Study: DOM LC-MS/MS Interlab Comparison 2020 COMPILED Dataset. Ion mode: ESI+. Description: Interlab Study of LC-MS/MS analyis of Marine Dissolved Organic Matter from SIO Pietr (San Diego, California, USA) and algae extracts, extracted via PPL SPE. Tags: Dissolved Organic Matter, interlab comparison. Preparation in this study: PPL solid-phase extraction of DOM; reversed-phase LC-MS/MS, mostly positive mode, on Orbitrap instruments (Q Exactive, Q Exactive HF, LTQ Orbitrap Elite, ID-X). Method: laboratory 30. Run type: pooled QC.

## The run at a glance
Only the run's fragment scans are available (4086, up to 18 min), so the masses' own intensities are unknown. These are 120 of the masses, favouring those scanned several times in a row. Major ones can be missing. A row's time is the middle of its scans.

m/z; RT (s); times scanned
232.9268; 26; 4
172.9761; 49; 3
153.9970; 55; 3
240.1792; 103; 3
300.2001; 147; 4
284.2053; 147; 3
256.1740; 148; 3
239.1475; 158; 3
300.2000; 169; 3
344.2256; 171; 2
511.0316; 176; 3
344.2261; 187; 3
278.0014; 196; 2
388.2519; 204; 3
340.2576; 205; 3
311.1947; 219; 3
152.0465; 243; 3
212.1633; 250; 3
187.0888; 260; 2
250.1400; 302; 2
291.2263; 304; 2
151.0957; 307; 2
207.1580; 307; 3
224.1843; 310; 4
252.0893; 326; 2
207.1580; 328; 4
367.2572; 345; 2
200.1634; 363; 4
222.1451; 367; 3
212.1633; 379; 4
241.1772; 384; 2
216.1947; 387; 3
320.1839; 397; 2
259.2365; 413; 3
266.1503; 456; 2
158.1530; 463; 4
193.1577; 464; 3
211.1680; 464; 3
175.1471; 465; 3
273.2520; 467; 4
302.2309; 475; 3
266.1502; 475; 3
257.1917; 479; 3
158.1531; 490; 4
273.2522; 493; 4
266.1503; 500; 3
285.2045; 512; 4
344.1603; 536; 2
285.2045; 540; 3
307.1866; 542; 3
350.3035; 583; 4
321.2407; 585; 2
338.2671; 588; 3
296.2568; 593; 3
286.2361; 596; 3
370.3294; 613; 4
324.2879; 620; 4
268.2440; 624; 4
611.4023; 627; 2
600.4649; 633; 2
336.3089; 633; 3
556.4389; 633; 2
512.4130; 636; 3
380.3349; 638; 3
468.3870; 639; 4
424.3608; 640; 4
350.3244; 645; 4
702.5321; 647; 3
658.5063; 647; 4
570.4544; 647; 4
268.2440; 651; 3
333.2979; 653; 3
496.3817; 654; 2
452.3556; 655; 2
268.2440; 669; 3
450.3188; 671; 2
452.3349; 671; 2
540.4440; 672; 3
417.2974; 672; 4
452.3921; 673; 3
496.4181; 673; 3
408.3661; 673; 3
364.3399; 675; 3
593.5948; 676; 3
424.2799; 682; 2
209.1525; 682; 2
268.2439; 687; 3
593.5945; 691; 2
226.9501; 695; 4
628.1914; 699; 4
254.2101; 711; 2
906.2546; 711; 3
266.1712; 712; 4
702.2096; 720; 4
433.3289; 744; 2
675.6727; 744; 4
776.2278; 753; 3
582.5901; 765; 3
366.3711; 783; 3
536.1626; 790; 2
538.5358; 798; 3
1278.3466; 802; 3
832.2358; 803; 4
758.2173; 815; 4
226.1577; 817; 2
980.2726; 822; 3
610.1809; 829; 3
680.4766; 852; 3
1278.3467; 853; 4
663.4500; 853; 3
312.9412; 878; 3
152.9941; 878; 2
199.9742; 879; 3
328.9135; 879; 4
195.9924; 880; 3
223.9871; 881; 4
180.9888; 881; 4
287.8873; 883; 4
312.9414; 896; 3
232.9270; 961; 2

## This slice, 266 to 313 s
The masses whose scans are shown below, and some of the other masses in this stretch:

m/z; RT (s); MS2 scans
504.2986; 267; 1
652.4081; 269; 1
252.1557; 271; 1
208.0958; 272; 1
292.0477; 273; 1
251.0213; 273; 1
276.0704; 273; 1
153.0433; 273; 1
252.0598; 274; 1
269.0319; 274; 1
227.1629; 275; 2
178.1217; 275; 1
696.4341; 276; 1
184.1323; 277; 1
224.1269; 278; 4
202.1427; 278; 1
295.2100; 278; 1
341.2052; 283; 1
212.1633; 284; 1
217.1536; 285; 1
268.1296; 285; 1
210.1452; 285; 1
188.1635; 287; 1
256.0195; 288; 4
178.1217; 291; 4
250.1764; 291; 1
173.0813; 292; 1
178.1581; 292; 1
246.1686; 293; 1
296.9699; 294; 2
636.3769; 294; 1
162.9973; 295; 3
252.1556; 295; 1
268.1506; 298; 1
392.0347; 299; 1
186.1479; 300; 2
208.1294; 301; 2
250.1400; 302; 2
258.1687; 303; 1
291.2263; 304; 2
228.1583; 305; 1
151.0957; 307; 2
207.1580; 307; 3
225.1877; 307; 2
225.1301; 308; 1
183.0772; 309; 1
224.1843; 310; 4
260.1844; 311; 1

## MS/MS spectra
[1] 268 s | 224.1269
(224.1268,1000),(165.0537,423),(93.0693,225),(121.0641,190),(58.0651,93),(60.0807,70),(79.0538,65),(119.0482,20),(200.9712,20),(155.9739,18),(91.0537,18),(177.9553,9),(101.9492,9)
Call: Ion formula C12H18NO3+; adduct and structure open.
Candidates for C12H18NO3 [M]+, with the chance of each: tyrosine betaine, C[N+](C)(C)C(Cc1ccc(O)cc1)C(=O)O, p=0.10; C[N+](C)(C)CC(OC(=O)O)c1ccccc1 (in silico), p=0.05; other, p=0.85
Peaks: 224.1268 = precursor; 165.0537 = C9H9O3+ (loss of C3H9N); 121.0641 = C8H9O+; 119.0482 = C8H7O+; 93.0693 = C7H9+; 91.0537 = C7H7+; 79.0538 = C6H7+; 60.0807 = C3H10N+; 58.0651 = C3H8N+

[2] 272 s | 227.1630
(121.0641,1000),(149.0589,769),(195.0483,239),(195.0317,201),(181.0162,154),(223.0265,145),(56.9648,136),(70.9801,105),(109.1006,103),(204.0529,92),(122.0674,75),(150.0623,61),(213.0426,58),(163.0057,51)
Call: Best ion formula, uncertain: C13H23O3+. Some main peaks are unassigned, so the spectrum may be mixed.

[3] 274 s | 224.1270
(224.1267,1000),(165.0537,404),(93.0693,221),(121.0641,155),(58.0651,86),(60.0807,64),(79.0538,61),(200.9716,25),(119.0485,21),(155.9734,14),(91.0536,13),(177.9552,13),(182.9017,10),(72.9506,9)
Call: Ion formula C12H18NO3+; adduct and structure open.
Peaks: 224.1267 = precursor; 165.0537 = C9H9O3+ (loss of C3H9N); 121.0641 = C8H9O+; 119.0485 = C8H7O+; 93.0693 = C7H9+; 79.0538 = C6H7+; 60.0807 = C3H10N+; 58.0651 = C3H8N+

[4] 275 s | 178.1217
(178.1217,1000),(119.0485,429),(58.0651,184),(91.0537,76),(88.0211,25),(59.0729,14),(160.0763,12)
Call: Ion formula C11H16NO+; adduct and structure open. Likely class: Benzene and substituted derivatives.
Peaks: 178.1217 = precursor; 119.0485 = C8H7O+ (loss of C3H9N); 91.0537 = C7H7+ (loss of C4H9NO); 58.0651 = C3H8N+

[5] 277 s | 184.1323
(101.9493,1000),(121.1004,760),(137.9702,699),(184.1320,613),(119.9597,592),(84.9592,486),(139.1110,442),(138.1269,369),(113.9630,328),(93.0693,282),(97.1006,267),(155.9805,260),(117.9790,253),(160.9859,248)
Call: Best ion formula, uncertain: C10H18NO2+. Some main peaks are unassigned, so the spectrum may be mixed.

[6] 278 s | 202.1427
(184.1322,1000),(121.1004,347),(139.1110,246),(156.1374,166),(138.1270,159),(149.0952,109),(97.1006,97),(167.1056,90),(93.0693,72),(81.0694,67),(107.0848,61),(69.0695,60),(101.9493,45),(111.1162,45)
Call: Tentatively 10-amino-10-oxodecanoic acid, NC(=O)CCCCCCCCC(=O)O (C10H19NO3, [M+H]+). Likely class: Fatty Acyls.
Candidates for C10H19NO3 [M+H]+, with the chance of each: 10-amino-10-oxodecanoic acid, NC(=O)CCCCCCCCC(=O)O, p=0.61; 8-amino-3,6-dimethyl-8-oxooctanoic acid, CC(CCC(C)CC(=O)O)CC(N)=O, p=0.08; other, p=0.31
Peaks: 184.1322 = C10H18NO2+ (loss of H2O); 167.1056 = C10H15O2+ (loss of H2O + NH3); 156.1374 = C9H18NO+ (loss of CH2O2); 149.0952 = C10H13O+ (loss of 2 H2O + NH3); 139.1110 = C9H15O+ (loss of CH5NO2); 138.1270 = C9H16N+ (loss of CH2O2 + H2O); 121.1004 = C9H13+; 111.1162 = C8H15+ (loss of C2H5NO3); 107.0848 = C8H11+; 97.1006 = C7H13+; 93.0693 = C7H9+; 81.0694 = C6H9+; 69.0695 = C5H9+

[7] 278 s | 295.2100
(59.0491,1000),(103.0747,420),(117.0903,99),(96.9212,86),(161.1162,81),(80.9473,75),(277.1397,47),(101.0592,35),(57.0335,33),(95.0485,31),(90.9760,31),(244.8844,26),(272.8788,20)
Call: Ion C14H31O6+, likely [M+H]+ of C14H30O6; structure open.
Candidates for C14H30O6 [M+H]+, with the chance of each: CC(O)COC(C)COC(C)COC(C)COCCO (in silico), p=0.13; other, p=0.87
Peaks: 161.1162 = C8H17O3+; 117.0903 = C6H13O2+; 103.0747 = C5H11O2+; 59.0491 = C3H7O+

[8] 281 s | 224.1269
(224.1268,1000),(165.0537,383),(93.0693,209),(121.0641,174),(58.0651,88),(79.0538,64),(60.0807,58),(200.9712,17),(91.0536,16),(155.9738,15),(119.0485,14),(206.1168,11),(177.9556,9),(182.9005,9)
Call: Ion formula C12H18NO3+; adduct and structure open.
Peaks: 224.1268 = precursor; 165.0537 = C9H9O3+ (loss of C3H9N); 121.0641 = C8H9O+; 93.0693 = C7H9+; 91.0536 = C7H7+; 79.0538 = C6H7+; 60.0807 = C3H10N+; 58.0651 = C3H8N+

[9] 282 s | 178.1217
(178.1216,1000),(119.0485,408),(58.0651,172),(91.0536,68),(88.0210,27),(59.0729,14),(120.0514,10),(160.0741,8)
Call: Ion formula C11H16NO+; adduct and structure open. Likely class: Benzene and substituted derivatives.
Peaks: 178.1216 = precursor; 119.0485 = C8H7O+ (loss of C3H9N); 91.0536 = C7H7+ (loss of C4H9NO); 58.0651 = C3H8N+

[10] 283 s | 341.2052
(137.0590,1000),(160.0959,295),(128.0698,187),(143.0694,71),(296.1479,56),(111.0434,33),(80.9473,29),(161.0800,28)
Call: Best ion formula, uncertain: C17H29N2O5+.
Peaks: 296.1479 = C15H22NO5+ (loss of C2H7N); 160.0959 = C7H14NO3+; 143.0694 = C7H11O3+; 137.0590 = C8H9O2+; 128.0698 = C6H10NO2+

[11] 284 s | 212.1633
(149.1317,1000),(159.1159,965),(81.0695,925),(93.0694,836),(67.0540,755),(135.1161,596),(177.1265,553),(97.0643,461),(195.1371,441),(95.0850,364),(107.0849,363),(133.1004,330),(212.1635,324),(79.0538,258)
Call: Ion formula C12H22NO2+; adduct and structure open.
Peaks: 212.1635 = precursor; 195.1371 = C12H19O2+ (loss of NH3); 177.1265 = C12H17O+ (loss of H2O + NH3); 159.1159 = C12H15+ (loss of 2 H2O + NH3); 149.1317 = C11H17+ (loss of CH5NO2); 135.1161 = C10H15+ (loss of C2H7NO2); 133.1004 = C10H13+; 107.0849 = C8H11+; 97.0643 = C6H9O+; 95.0850 = C7H11+; 93.0694 = C7H9+; 81.0695 = C6H9+; 79.0538 = C6H7+; 67.0540 = C5H7+

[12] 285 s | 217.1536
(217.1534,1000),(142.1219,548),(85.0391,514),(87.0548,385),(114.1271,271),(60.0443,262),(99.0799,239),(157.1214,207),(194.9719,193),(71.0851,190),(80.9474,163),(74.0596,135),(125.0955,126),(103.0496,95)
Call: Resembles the [M+NH4]+ spectrum of prima-1 (O=C1C2CCN(CC2)C1(CO)CO, m/z 203.1390); the precursor differs by +CH2. 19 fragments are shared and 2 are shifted. That gives C10H17NO3 ([M+NH4]+). The link is tentative.
Peaks: 217.1534 = precursor; 157.1214 = C9H17O2+ (loss of CH4N2O); 142.1219 = C8H16NO+ (loss of C2H5NO2); 125.0955 = C8H13O+ (loss of C2H8N2O2); 114.1271 = C7H16N+; 103.0496 = C3H7N2O2+; 99.0799 = C6H11O+; 87.0548 = C3H7N2O+; 85.0391 = C3H5N2O+; 74.0596 = C3H8NO+; 71.0851 = C5H11+; 60.0443 = C2H6NO+

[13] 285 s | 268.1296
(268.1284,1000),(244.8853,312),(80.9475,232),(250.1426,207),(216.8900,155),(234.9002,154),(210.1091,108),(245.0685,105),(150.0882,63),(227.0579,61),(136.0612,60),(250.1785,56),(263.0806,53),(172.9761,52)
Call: Small ions: 136.0612 C5H6N5+. Often a marker: 136.0612 (protonated adenine); isomers are possible.

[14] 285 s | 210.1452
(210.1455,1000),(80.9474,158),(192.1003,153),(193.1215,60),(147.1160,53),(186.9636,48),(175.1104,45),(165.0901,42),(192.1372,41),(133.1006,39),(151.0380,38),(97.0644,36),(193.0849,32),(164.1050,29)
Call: Ion formula C10H21NNaO2+; adduct and structure open. This ion alone may not settle the call.

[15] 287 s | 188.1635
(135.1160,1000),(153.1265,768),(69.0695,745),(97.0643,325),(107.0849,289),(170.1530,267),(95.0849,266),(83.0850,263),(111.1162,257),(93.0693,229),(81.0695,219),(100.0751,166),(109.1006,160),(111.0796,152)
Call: Ion formula C10H22NO2+; adduct and structure open.
Peaks: 170.1530 = C10H20NO+ (loss of H2O); 153.1265 = C10H17O+ (loss of H2O + NH3); 135.1160 = C10H15+ (loss of 2 H2O + NH3); 111.1162 = C8H15+ (loss of C2H7NO2); 111.0796 = C7H11O+; 109.1006 = C8H13+; 107.0849 = C8H11+; 97.0643 = C6H9O+; 95.0849 = C7H11+; 93.0693 = C7H9+; 83.0850 = C6H11+; 81.0695 = C6H9+; 69.0695 = C5H9+

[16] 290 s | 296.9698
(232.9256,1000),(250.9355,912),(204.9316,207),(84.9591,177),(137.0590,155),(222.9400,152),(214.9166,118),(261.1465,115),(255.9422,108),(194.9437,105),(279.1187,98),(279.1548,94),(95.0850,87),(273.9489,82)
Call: Small ions: 95.0850 C7H11+.

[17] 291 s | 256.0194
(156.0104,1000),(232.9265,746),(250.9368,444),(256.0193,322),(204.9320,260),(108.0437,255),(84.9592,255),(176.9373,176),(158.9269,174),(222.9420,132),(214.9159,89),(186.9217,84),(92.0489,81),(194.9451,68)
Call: Tentatively Sulfathiazole, Nc1ccc(S(=O)(=O)Nc2nccs2)cc1 (C9H9N3O2S2, [M+H]+). Some main peaks are unassigned, so the spectrum may be mixed.

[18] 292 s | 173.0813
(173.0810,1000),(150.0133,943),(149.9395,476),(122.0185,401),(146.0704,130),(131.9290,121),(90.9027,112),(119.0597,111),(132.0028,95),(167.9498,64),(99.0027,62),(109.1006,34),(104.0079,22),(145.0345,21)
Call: Losses from the precursor: HCN to 146.0704. Small ions: 146.0704 C8H8N3+, 119.0597 C7H7N2+.

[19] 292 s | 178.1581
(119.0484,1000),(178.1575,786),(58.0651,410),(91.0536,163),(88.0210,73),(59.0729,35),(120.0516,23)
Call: Best ion formula, uncertain: C12H20N+.

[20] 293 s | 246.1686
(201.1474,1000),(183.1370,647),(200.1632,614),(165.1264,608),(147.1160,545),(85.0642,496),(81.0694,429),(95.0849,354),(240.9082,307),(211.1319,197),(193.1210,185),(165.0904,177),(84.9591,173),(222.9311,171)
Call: Ion formula C12H24NO4+; adduct and structure open.
Peaks: 211.1319 = C12H19O3+ (loss of H2O + NH3); 201.1474 = C11H21O3+ (loss of CH3NO); 200.1632 = C11H22NO2+ (loss of CH2O2); 193.1210 = C12H17O2+ (loss of 2 H2O + NH3); 183.1370 = C11H19O2+ (loss of CH5NO2); 165.1264 = C11H17O+; 165.0904 = C10H13O2+; 147.1160 = C11H15+; 95.0849 = C7H11+; 85.0642 = C5H9O+; 81.0694 = C6H9+

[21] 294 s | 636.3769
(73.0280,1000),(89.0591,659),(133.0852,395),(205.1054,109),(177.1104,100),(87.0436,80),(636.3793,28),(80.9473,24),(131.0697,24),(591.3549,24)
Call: Ion C27H58NO15+, likely [M+NH4]+ of C27H54O15; structure open. Likely class: Carboxylic acids and derivatives.
Candidates for C27H54O15 [M+NH4]+, with the chance of each: O=C(O)CCOCCOCCOCCOCCOCCOCCOCCOCCOCCOCCOCCOCCO, p=0.16; O=COCCOCCOCCOCCOCCOCCOCCOCCOCCOCCOCCOCCOCCO (in silico), p=0.11; COC(=O)COCCOCCOCCOCCOCCOCCOCCOCCOCCOCCOCCOCCO, p=0.07; other, p=0.66
Peaks: 636.3793 = precursor; 205.1054 = C9H17O5+; 177.1104 = C8H17O4+; 133.0852 = C6H13O3+; 89.0591 = C4H9O2+; 87.0436 = C4H7O2+; 73.0280 = C3H5O2+

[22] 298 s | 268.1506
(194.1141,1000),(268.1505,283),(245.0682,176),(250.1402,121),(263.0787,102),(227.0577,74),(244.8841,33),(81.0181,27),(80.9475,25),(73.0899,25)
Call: Best ion formula, uncertain: C12H23NNaO4+.
Peaks: 268.1505 = precursor; 250.1402 = C12H21NNaO3+ (loss of H2O); 194.1141 = C9H17NNaO2+ (loss of C3H6O2)

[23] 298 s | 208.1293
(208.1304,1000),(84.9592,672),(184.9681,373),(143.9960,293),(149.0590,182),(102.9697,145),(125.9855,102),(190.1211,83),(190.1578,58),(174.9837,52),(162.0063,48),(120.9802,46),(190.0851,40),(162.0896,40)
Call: Ion formula C10H19NNaO2+; adduct and structure open. This ion alone may not settle the call. Some main peaks are unassigned, so the spectrum may be mixed.

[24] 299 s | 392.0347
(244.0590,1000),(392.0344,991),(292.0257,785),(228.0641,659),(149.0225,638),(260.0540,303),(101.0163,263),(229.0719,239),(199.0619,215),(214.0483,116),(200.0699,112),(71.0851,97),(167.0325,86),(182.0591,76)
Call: Ion C16H14N3O5S2+, likely [M+H]+ of C16H13N3O5S2; structure open.
Peaks: 392.0344 = precursor; 292.0257 = C13H10NO5S+; 244.0590 = C13H10NO4+; 229.0719 = C13H11NO3+•; 228.0641 = C13H10NO3+; 200.0699 = C12H10NO2+; 167.0325 = C8H7O4+; 149.0225 = C8H5O3+; 101.0163 = C3H5N2S+

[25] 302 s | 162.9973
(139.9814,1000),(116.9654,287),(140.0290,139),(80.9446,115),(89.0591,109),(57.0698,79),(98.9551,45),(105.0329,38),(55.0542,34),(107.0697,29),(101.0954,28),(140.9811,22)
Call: Reads as inorganic or metal-containing ion.

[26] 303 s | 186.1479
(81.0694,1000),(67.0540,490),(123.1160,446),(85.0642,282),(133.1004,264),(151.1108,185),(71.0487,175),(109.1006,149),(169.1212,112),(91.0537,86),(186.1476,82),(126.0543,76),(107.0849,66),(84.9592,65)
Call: Ion formula C10H20NO2+; adduct and structure open.
Peaks: 186.1476 = precursor; 169.1212 = C10H17O2+ (loss of NH3); 151.1108 = C10H15O+ (loss of H2O + NH3); 133.1004 = C10H13+ (loss of 2 H2O + NH3); 123.1160 = C9H15+ (loss of CH5NO2); 109.1006 = C8H13+ (loss of C2H7NO2); 107.0849 = C8H11+; 91.0537 = C7H7+; 85.0642 = C5H9O+; 81.0694 = C6H9+; 71.0487 = C4H7O+; 67.0540 = C5H7+

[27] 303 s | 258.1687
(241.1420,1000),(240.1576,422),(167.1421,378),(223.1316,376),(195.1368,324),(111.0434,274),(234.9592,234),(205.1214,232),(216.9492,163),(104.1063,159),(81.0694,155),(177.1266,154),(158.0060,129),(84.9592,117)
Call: Ion formula C13H24NO4+; adduct and structure open.
Peaks: 241.1420 = C13H21O4+ (loss of NH3); 240.1576 = C13H22NO3+ (loss of H2O); 223.1316 = C13H19O3+ (loss of H2O + NH3); 205.1214 = C13H17O2+ (loss of 2 H2O + NH3); 195.1368 = C12H19O2+ (loss of CH5NO2); 177.1266 = C12H17O+; 167.1421 = C11H19O+ (loss of C2H5NO3); 111.0434 = C6H7O2+; 81.0694 = C6H9+

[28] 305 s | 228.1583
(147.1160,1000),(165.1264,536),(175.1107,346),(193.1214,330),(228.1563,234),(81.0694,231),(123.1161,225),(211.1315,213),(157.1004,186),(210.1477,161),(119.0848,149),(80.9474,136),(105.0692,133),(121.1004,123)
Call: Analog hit: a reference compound | NC(CCCCCC(=O)O)CCCCC(=O)O | [M+H]+ | delta -18.0106 | -H2O. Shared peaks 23, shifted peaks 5. That gives C12H22NO3+. The scaffold is a hypothesis.
Peaks: 228.1563 = precursor; 211.1315 = C12H19O3+ (loss of NH3); 193.1214 = C12H17O2+ (loss of H2O + NH3); 175.1107 = C12H15O+ (loss of 2 H2O + NH3); 165.1264 = C11H17O+ (loss of CH5NO2); 157.1004 = C12H13+; 147.1160 = C11H15+; 123.1161 = C9H15+; 121.1004 = C9H13+; 119.0848 = C9H11+; 105.0692 = C8H9+; 81.0694 = C6H9+

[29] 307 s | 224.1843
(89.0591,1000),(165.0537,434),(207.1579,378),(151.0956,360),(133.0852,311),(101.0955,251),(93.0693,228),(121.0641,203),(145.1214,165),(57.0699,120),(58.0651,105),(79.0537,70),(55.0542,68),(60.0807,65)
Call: Triethylene glycol monobutyl ether, CCCCOCCOCCOCCO; C10H22O4, [M+NH4]+. No standard was run.
Candidates for C10H22O4 [M+NH4]+, with the chance of each: Triethylene glycol monobutyl ether, CCCCOCCOCCOCCO, p=0.95; other, p=0.05
Peaks: 207.1579 = C10H23O4+ (loss of NH3); 151.0956 = C6H15O4+ from *OCCOCCOCCO; 145.1214 = C8H17O2+ from *CCOCCOCCCC; 101.0955 = C6H13O+ from *CCOCCCC; 93.0693 = C7H9+; 89.0591 = C4H9O2+ from *CCOCCO; 79.0537 = C6H7+; 57.0699 = C4H9+ from *CCCC; 55.0542 = C4H7+

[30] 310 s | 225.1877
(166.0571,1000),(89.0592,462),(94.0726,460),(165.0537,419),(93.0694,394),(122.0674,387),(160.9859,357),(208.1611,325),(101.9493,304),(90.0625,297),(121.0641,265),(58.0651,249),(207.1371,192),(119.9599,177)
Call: Ion formula C10H26NO4+; adduct and structure open. What was isolated is the M+1 isotope of that ion.

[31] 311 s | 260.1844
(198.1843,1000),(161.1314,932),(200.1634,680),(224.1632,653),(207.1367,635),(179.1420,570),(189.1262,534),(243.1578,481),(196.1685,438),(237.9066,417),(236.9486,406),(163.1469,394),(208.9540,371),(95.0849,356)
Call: Ion formula C13H26NO4+; adduct and structure open.
Peaks: 243.1578 = C13H23O4+ (loss of NH3); 224.1632 = C13H22NO2+ (loss of 2 H2O); 207.1367 = C13H19O2+ (loss of 2 H2O + NH3); 200.1634 = C11H22NO2+ (loss of C2H4O2); 198.1843 = C12H24NO+ (loss of CH2O3); 196.1685 = C12H22NO+ (loss of CH2O2 + H2O); 189.1262 = C13H17O+; 179.1420 = C12H19O+; 163.1469 = C12H19+; 161.1314 = C12H17+; 95.0849 = C7H11+

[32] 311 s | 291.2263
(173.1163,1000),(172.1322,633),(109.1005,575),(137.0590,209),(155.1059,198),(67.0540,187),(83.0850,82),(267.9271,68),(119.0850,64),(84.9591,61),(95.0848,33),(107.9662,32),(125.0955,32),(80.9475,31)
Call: Small ions: 173.1163 C9H17O3+, 172.1322 C9H18NO2+, 83.0850 C6H11+, 67.0540 C5H7+. Candidate ion formulas, none certain: C14H31N2O4+ 0.48.

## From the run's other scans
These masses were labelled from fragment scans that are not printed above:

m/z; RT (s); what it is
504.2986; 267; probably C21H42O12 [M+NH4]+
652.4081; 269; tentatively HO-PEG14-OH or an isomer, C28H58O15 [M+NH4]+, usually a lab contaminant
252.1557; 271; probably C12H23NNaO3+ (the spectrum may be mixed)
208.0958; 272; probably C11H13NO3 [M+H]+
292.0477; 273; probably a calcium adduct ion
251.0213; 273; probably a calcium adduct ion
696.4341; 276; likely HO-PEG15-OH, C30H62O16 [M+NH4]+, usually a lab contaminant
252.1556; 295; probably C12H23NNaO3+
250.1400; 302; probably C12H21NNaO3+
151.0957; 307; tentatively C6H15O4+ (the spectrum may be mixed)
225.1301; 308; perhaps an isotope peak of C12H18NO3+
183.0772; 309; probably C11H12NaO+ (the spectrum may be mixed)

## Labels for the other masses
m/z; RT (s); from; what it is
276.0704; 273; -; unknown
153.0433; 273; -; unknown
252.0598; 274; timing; probably [M+2Na-H]+ of the molecule that gives 208.0958 (C11H13NO3)
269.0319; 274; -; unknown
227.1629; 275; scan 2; tentatively C13H23O3+ (the spectrum may be mixed)
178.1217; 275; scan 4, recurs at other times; C11H16NO+ (perhaps background, or a peak's tail)
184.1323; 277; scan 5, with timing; probably [M+H-H2O]+ of the molecule that gives 202.1427 (tentatively 10-amino-10-oxodecanoic acid)
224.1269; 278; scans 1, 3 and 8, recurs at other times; C12H18NO3+ (perhaps background, or a peak's tail)
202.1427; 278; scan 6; tentatively 10-amino-10-oxodecanoic acid, C10H19NO3 [M+H]+
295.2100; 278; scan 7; probably C14H30O6 [M+H]+
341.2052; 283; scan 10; tentatively C17H29N2O5+
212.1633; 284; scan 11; C12H22NO2+
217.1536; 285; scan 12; probably C10H17NO3 [M+NH4]+
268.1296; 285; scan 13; unknown
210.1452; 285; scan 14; probably C10H21NNaO2+
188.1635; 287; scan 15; C10H22NO2+
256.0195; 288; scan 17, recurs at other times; tentatively Sulfathiazole, C9H9N3O2S2 [M+H]+ (the spectrum may be mixed), often an added standard (perhaps background, or a peak's tail)
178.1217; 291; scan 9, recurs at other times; C11H16NO+ (perhaps background, or a peak's tail)
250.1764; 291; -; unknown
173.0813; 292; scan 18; unknown
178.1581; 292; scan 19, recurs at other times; tentatively C12H20N+ (perhaps background, or a peak's tail)
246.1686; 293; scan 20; C12H24NO4+
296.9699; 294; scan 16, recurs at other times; unknown (perhaps background, or a peak's tail)
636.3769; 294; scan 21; probably C27H54O15 [M+NH4]+
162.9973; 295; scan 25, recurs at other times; probably an inorganic or metal-containing ion (perhaps background, or a peak's tail)
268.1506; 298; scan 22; tentatively C12H23NNaO4+
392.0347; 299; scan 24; probably C16H13N3O5S2 [M+H]+
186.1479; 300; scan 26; C10H20NO2+
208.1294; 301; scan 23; probably C10H19NNaO2+ (the spectrum may be mixed)
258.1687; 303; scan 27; C13H24NO4+
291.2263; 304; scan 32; unknown
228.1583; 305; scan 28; C12H22NO3+
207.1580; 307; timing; probably [M+H]+ of the molecule that gives 224.1843 (Triethylene glycol monobutyl ether), usually a lab contaminant
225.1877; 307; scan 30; perhaps an isotope peak of C10H26NO4+
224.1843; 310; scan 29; Triethylene glycol monobutyl ether, C10H22O4 [M+NH4]+, usually a lab contaminant
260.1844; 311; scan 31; C13H26NO4+

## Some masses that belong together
- At 272 s, 2 masses probably come from one molecule, C11H13NO3: 208.0958 [M+H]+ and 252.0598 [M+2Na-H]+.
- At 278 s, 2 masses probably come from one molecule, tentatively 10-amino-10-oxodecanoic acid (C10H19NO3): 202.1427 [M+H]+ and 184.1323 [M+H-H2O]+.
- At 310 s, 2 masses probably come from one molecule, Triethylene glycol monobutyl ether (C10H22O4), usually a lab contaminant: 224.1843 [M+NH4]+ and 207.1580 [M+H]+.